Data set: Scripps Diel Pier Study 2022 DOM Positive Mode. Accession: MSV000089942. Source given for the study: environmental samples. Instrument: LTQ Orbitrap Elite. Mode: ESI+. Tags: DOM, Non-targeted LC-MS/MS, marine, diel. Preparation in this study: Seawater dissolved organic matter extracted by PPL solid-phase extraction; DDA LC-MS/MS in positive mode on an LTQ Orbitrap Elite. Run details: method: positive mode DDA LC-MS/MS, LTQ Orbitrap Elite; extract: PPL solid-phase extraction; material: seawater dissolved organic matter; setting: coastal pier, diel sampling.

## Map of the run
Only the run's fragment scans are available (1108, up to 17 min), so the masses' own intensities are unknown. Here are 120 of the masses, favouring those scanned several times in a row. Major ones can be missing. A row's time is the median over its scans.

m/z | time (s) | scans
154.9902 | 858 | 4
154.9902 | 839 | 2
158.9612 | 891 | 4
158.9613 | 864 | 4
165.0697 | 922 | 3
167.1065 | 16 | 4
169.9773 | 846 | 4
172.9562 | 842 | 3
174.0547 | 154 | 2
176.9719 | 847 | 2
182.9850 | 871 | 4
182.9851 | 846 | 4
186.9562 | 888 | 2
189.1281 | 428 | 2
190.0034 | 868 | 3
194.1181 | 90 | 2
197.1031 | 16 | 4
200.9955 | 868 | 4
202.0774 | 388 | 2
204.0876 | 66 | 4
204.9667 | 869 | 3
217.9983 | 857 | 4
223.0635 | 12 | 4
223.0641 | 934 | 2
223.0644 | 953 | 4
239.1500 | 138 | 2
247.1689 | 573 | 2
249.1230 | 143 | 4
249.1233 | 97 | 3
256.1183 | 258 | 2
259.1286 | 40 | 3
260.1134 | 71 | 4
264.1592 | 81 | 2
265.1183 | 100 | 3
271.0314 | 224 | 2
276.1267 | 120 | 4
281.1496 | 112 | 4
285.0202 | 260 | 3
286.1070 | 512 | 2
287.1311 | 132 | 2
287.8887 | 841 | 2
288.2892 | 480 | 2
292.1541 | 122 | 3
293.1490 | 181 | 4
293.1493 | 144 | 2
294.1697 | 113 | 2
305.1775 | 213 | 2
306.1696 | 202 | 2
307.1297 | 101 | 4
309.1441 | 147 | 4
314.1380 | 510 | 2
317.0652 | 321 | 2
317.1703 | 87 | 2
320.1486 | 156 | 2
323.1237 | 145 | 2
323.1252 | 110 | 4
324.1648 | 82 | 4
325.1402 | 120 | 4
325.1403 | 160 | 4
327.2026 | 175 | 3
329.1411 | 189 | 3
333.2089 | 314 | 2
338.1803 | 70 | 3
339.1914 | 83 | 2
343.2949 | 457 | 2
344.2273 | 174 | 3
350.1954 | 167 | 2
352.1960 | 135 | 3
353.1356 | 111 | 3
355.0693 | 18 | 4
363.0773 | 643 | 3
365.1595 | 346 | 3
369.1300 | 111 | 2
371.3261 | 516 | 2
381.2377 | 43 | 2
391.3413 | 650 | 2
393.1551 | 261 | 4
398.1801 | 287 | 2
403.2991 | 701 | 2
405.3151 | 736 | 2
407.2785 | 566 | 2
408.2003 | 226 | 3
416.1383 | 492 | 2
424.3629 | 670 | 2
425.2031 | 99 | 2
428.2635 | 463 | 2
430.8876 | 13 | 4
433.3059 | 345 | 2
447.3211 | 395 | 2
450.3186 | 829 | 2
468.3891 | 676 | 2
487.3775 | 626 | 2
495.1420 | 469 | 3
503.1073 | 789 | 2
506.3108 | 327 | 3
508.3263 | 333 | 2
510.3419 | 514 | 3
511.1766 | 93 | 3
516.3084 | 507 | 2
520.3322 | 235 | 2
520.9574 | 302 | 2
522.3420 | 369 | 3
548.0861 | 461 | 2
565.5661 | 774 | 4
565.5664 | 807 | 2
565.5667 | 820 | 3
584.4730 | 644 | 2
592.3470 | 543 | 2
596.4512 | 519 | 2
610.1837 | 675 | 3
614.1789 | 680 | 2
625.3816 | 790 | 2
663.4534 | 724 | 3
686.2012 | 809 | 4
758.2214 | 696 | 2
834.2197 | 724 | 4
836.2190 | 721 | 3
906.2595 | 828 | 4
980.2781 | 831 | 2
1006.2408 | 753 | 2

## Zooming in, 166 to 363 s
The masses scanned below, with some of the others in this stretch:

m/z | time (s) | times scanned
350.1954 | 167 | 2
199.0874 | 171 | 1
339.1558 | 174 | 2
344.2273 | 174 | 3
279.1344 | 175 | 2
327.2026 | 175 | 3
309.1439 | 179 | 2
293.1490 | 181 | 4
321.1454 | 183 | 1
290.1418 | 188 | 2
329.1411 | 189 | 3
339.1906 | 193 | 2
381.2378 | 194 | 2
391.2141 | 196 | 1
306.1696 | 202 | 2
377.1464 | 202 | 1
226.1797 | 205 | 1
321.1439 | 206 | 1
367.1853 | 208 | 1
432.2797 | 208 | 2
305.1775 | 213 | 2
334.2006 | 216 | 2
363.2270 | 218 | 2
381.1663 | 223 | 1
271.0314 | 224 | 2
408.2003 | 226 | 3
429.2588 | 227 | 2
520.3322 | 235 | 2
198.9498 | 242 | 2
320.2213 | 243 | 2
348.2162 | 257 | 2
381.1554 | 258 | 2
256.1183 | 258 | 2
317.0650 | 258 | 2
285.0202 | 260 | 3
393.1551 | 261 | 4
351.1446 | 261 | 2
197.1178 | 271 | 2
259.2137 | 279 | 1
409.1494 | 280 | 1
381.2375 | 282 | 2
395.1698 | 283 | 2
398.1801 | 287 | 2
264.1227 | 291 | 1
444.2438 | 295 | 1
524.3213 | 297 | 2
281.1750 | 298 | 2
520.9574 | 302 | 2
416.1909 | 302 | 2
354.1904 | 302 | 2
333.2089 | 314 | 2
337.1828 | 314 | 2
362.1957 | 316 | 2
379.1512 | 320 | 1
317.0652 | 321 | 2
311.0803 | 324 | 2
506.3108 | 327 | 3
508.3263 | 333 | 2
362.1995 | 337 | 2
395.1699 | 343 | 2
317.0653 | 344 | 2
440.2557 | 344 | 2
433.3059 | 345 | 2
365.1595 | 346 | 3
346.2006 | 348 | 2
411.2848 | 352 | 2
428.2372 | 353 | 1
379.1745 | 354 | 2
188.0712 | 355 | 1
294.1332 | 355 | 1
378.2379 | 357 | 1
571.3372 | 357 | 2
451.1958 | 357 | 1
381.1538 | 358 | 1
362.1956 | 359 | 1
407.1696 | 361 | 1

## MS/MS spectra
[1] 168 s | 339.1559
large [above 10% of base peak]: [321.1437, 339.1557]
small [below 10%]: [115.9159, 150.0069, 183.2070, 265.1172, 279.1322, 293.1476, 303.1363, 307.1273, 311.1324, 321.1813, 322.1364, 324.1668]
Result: Tentative composition C16H23N2O6+. This ion alone may not settle the call.
Annotated peaks: 265.1172 = C13H17N2O4+; 279.1322 = C14H19N2O4+; 293.1476 = C15H21N2O4+; 307.1273 = C15H19N2O5+; 321.1437 = C16H21N2O5+; 339.1557 = precursor

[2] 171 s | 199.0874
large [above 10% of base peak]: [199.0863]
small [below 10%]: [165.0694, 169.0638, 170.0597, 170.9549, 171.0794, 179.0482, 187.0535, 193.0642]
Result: Fragments with one fitting formula: 171.0794 C12H11O+.

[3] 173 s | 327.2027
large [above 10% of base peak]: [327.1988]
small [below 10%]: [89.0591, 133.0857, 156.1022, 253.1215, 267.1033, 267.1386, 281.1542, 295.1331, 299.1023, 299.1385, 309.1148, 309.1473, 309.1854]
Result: Fragments with one fitting formula: 133.0857 C6H13O3+, 89.0591 C4H9O2+. Commonly read as 133.0857 (polyethylene glycol unit), 89.0591 (polyethylene glycol unit), though other structures fit.

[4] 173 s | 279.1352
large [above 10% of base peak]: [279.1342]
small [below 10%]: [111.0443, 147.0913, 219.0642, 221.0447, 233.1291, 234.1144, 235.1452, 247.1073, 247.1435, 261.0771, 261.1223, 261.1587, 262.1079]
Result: Mass differences fit NH3 to 262.1079, CH4O to 247.1073, CO2 to 235.1452, CH2O2 to 233.1291. Fragments with one fitting formula: 147.0913 C9H11N2+.

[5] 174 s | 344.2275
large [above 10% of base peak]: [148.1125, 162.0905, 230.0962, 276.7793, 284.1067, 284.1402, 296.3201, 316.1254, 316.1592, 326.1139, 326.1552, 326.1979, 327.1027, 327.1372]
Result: Tentative composition C14H34NO8+. A better scan would help confirm this.

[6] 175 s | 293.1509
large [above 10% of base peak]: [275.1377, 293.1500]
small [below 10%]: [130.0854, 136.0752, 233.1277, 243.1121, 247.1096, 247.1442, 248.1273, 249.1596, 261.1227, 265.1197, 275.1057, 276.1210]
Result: Fragments with one fitting formula: 136.0752 C8H10NO+, 130.0854 C6H12NO2+.

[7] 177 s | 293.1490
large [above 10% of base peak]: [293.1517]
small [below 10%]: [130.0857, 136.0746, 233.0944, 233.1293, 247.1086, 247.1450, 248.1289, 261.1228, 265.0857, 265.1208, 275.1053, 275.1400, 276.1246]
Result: Mass differences fit CH4O to 261.1228. Fragments with one fitting formula: 130.0857 C6H12NO2+.

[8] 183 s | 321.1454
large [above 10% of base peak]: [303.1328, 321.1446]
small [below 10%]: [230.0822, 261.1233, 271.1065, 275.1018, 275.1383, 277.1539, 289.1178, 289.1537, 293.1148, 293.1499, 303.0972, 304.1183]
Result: Composition C16H21N2O5+; not identified further.
Annotated peaks: 261.1233 = C14H17N2O3+; 271.1065 = C15H15N2O3+; 275.1018 = C14H15N2O4+; 275.1383 = C15H19N2O3+; 277.1539 = C15H21N2O3+; 289.1178 = C15H17N2O4+; 303.1328 = C16H19N2O4+; 321.1446 = precursor

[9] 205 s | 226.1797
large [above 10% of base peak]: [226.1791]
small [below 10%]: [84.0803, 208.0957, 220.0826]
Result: Ion C13H24NO2+, likely [M+H]+ of C13H23NO2; structure open.
Annotated peaks: 84.0803 = C5H10N+; 226.1791 = precursor

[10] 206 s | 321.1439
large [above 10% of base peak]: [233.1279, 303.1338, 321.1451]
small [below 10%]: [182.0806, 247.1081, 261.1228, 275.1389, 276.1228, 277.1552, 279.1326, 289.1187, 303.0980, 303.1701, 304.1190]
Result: Composition C16H21N2O5+; not identified further.
Annotated peaks: 182.0806 = C9H12NO3+; 233.1279 = C13H17N2O2+; 261.1228 = C14H17N2O3+; 275.1389 = C15H19N2O3+; 276.1228 = C15H18NO4+; 279.1326 = C14H19N2O4+; 321.1451 = precursor

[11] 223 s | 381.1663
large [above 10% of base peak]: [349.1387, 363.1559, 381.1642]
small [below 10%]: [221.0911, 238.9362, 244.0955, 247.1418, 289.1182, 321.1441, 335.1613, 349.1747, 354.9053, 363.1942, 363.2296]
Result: Mass differences fit H2O to 363.1559, CH4O to 349.1387, C2H4O2 to 321.1441.

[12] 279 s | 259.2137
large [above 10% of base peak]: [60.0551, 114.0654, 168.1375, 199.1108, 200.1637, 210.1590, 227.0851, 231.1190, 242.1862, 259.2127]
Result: Ion C12H27N4O2+, likely [M+H]+ of C12H26N4O2; structure open.
Annotated peaks: 114.0654 = C4H8N3O+; 168.1375 = C10H18NO+; 200.1637 = C11H22NO2+; 210.1590 = C11H20N3O+; 242.1862 = C12H24N3O2+; 259.2127 = precursor

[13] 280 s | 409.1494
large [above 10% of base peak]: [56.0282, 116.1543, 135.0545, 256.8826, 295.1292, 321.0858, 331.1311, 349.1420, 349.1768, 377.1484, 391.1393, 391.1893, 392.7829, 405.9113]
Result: Fragments with one fitting formula: 135.0545 C7H7N2O+.

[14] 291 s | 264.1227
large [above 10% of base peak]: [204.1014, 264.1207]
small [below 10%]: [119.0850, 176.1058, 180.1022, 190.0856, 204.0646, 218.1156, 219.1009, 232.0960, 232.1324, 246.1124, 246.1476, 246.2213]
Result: Composition C14H18NO4+; not identified further.
Annotated peaks: 119.0850 = C9H11+; 190.0856 = C11H12NO2+; 204.1014 = C12H14NO2+; 219.1009 = C13H15O3+; 232.0960 = C13H14NO3+; 246.1124 = C14H16NO3+; 264.1207 = precursor

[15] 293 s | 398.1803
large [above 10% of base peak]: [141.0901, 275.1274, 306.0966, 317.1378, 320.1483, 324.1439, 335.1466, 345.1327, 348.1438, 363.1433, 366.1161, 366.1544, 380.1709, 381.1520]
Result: Composition C19H28NO8+; not identified further.
Annotated peaks: 141.0901 = C8H13O2+; 275.1274 = C16H19O4+; 317.1378 = C18H21O5+; 320.1483 = C17H22NO5+; 335.1466 = C18H23O6+; 345.1327 = C19H21O6+; 348.1438 = C18H22NO6+; 363.1433 = C19H23O7+; 381.1520 = C19H25O8+

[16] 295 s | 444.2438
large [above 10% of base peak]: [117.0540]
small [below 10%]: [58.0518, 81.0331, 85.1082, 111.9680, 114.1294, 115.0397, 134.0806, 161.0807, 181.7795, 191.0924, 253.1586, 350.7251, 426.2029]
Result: Ion C18H38NO11+, likely [M+NH4]+ of C18H34O11; structure open. Class: Carboxylic acids and derivatives. A better scan would help confirm this.
Structure candidates for C18H34O11 [M+NH4]+, most likely first: 0.42 COC(=O)COCCOCCOCCOCCOCCOCCOCC(=O)OC; 0.04 O=C(O)CCOCCOCCOCCOCCOCCOCCOCCC(=O)O; 0.54 other
Annotated peaks: 81.0331 = C5H5O+; 117.0540 = C5H9O3+; 161.0807 = C7H13O4+

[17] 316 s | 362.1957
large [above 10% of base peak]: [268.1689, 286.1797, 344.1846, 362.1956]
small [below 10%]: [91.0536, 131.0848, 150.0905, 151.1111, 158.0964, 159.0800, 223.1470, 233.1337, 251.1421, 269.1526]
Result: Ion C20H28NO5+, likely [M+H]+ of C20H27NO5; structure open.
Annotated peaks: 91.0536 = C7H7+; 131.0848 = C10H11+; 150.0905 = C9H12NO+; 151.1111 = C10H15O+; 158.0964 = C11H12N+; 159.0800 = C11H11O+; 223.1470 = C17H19+; 251.1421 = C18H19O+; 268.1689 = C18H22NO+; 269.1526 = C18H21O2+; 286.1797 = C18H24NO2+; 344.1846 = C20H26NO4+; 362.1956 = precursor

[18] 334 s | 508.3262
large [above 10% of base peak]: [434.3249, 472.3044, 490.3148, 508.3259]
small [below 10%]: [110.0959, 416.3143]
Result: Composition C28H46NO7+; not identified further.
Annotated peaks: 110.0959 = C7H12N+; 434.3249 = C26H44NO4+; 472.3044 = C28H42NO5+; 490.3148 = C28H44NO6+; 508.3259 = precursor

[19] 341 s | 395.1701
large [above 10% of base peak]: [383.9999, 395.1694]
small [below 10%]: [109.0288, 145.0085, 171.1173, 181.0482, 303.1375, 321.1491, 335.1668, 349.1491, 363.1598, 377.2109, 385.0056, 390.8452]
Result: Tentative composition C20H27O8+. A better scan would help confirm this.

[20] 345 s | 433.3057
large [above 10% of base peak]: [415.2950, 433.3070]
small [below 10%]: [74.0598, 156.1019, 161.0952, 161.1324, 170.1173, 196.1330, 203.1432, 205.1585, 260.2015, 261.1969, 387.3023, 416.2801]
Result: Mass differences fit H2O to 415.2950. Ranked ion formulas (unconfirmed): C25H41N2O4+ 0.96. The first would be C25H40N2O4 as [M+H]+. Under C25H41N2O4+: fragment formulas: 415.2950 C25H39N2O3+, 205.1585 C14H21O+, 203.1432 C14H19O+, 196.1330 C11H18NO2+, 170.1173 C9H16NO2+, 161.1324 C12H17+, 156.1019 C8H14NO2+.

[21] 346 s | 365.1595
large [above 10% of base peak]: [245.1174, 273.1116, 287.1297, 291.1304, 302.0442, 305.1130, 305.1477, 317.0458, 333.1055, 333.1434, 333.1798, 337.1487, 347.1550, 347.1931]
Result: Not annotated.

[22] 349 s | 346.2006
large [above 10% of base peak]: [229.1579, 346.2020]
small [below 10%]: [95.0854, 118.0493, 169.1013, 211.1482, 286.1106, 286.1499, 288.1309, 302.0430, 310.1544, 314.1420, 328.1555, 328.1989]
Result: Fragments with one fitting formula: 118.0493 C4H8NO3+, 95.0854 C7H11+. Ranked ion formulas (unconfirmed): C20H28NO4+ 0.33.

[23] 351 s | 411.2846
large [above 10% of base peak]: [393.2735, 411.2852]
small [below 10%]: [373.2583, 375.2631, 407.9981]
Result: Tentative composition C22H39N2O5+.
Annotated peaks: 393.2735 = C22H37N2O4+; 411.2852 = precursor

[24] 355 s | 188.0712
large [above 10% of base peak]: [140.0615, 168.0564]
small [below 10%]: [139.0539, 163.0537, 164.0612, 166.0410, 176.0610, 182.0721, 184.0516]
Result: Fragments with one fitting formula: 139.0539 C11H7+.

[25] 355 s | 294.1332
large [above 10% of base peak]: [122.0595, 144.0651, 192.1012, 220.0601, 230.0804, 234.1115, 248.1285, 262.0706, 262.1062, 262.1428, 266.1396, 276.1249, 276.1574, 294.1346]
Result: Ion C15H20NO5+, likely [M+H]+ of C15H19NO5; structure open.
Annotated peaks: 122.0595 = C7H8NO+; 144.0651 = C6H10NO3+; 192.1012 = C11H14NO2+; 220.0601 = C11H10NO4+; 230.0804 = C13H12NO3+; 234.1115 = C13H16NO3+; 262.1062 = C14H16NO4+; 294.1346 = precursor

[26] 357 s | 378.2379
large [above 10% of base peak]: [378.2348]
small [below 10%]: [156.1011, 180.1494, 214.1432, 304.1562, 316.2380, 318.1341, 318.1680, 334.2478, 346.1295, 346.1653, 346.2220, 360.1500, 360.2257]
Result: Mass differences fit H2O to 360.2257, CO2 to 334.2478. Fragments with one fitting formula: 156.1011 C8H14NO2+.

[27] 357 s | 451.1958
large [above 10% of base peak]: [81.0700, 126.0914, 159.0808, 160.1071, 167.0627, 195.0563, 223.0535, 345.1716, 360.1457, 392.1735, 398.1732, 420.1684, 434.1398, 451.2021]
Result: Fragments with one fitting formula: 160.1071 C6H14N3O2+, 81.0700 C6H9+.

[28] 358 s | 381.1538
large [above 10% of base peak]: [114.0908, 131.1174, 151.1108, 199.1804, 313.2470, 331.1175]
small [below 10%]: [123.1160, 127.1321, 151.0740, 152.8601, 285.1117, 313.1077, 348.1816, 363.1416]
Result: Fragments with one fitting formula: 151.1108 C10H15O+, 131.1174 C6H15N2O+, 123.1160 C9H15+, 114.0908 C6H12NO+.

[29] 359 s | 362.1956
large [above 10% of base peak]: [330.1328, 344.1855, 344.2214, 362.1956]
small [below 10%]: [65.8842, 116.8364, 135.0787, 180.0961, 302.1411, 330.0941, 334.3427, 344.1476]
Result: Tentative composition C20H28NO5+.

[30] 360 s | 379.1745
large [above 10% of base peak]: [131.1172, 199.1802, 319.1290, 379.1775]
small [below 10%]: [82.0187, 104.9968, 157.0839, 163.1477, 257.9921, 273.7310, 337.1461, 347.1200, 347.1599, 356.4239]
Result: Fragments with one fitting formula: 163.1477 C12H19+, 131.1172 C6H15N2O+.

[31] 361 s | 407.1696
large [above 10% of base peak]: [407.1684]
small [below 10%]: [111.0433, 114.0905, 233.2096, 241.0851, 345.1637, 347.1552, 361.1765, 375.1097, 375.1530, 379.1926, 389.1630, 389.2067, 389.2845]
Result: Tentative composition C21H27O8+. This spectrum alone may not be enough to confirm it.

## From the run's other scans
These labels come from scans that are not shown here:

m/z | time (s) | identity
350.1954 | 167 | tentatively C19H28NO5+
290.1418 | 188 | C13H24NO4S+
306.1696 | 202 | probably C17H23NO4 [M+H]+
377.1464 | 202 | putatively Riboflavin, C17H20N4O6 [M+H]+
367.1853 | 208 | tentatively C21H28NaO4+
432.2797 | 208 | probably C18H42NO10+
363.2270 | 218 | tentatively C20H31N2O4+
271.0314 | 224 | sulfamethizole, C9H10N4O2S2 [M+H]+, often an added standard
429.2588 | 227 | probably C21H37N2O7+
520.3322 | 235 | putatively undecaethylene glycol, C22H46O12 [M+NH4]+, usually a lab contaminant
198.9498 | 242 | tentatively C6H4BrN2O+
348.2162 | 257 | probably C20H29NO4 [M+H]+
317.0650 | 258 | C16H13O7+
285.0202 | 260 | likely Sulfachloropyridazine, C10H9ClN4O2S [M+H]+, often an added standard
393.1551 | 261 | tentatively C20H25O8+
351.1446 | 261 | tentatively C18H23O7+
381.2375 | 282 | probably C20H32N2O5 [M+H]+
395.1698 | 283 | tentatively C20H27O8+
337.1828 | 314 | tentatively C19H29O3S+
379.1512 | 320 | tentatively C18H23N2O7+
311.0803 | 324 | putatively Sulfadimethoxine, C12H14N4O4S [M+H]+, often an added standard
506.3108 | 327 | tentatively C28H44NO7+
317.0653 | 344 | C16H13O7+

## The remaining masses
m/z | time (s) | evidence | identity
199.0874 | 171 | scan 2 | unknown
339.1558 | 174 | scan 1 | tentatively C16H23N2O6+
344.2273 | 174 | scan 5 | tentatively C14H34NO8+
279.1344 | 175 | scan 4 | unknown
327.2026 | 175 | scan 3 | unknown
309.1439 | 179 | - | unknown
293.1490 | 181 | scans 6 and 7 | unknown
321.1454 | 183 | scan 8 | C16H21N2O5+
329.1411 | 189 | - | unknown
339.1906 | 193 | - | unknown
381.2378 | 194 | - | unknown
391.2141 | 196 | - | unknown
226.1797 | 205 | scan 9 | probably C13H23NO2 [M+H]+
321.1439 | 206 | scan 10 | C16H21N2O5+
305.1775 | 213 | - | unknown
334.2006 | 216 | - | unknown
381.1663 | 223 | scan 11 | unknown
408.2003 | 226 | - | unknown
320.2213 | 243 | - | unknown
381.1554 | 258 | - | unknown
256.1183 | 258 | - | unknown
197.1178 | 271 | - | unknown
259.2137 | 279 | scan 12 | probably C12H26N4O2 [M+H]+
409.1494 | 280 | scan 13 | unknown
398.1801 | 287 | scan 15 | C19H28NO8+
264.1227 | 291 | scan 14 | C14H18NO4+
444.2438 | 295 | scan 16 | probably C18H34O11 [M+NH4]+
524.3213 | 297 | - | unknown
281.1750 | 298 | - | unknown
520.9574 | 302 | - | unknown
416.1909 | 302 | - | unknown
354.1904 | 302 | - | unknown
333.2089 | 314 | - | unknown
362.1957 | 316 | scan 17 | probably C20H27NO5 [M+H]+
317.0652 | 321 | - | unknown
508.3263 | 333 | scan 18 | C28H46NO7+
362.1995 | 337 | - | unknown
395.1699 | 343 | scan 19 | tentatively C20H27O8+
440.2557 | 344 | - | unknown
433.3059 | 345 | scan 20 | unknown
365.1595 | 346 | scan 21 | unknown
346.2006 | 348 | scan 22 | unknown
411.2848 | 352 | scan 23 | tentatively C22H39N2O5+
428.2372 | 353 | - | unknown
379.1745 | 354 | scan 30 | unknown
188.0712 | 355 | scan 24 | unknown
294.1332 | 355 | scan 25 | probably C15H19NO5 [M+H]+
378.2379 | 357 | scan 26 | unknown
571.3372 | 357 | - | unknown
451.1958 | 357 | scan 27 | unknown
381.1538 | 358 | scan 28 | unknown
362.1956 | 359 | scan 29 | tentatively C20H28NO5+
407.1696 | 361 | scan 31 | tentatively C21H27O8+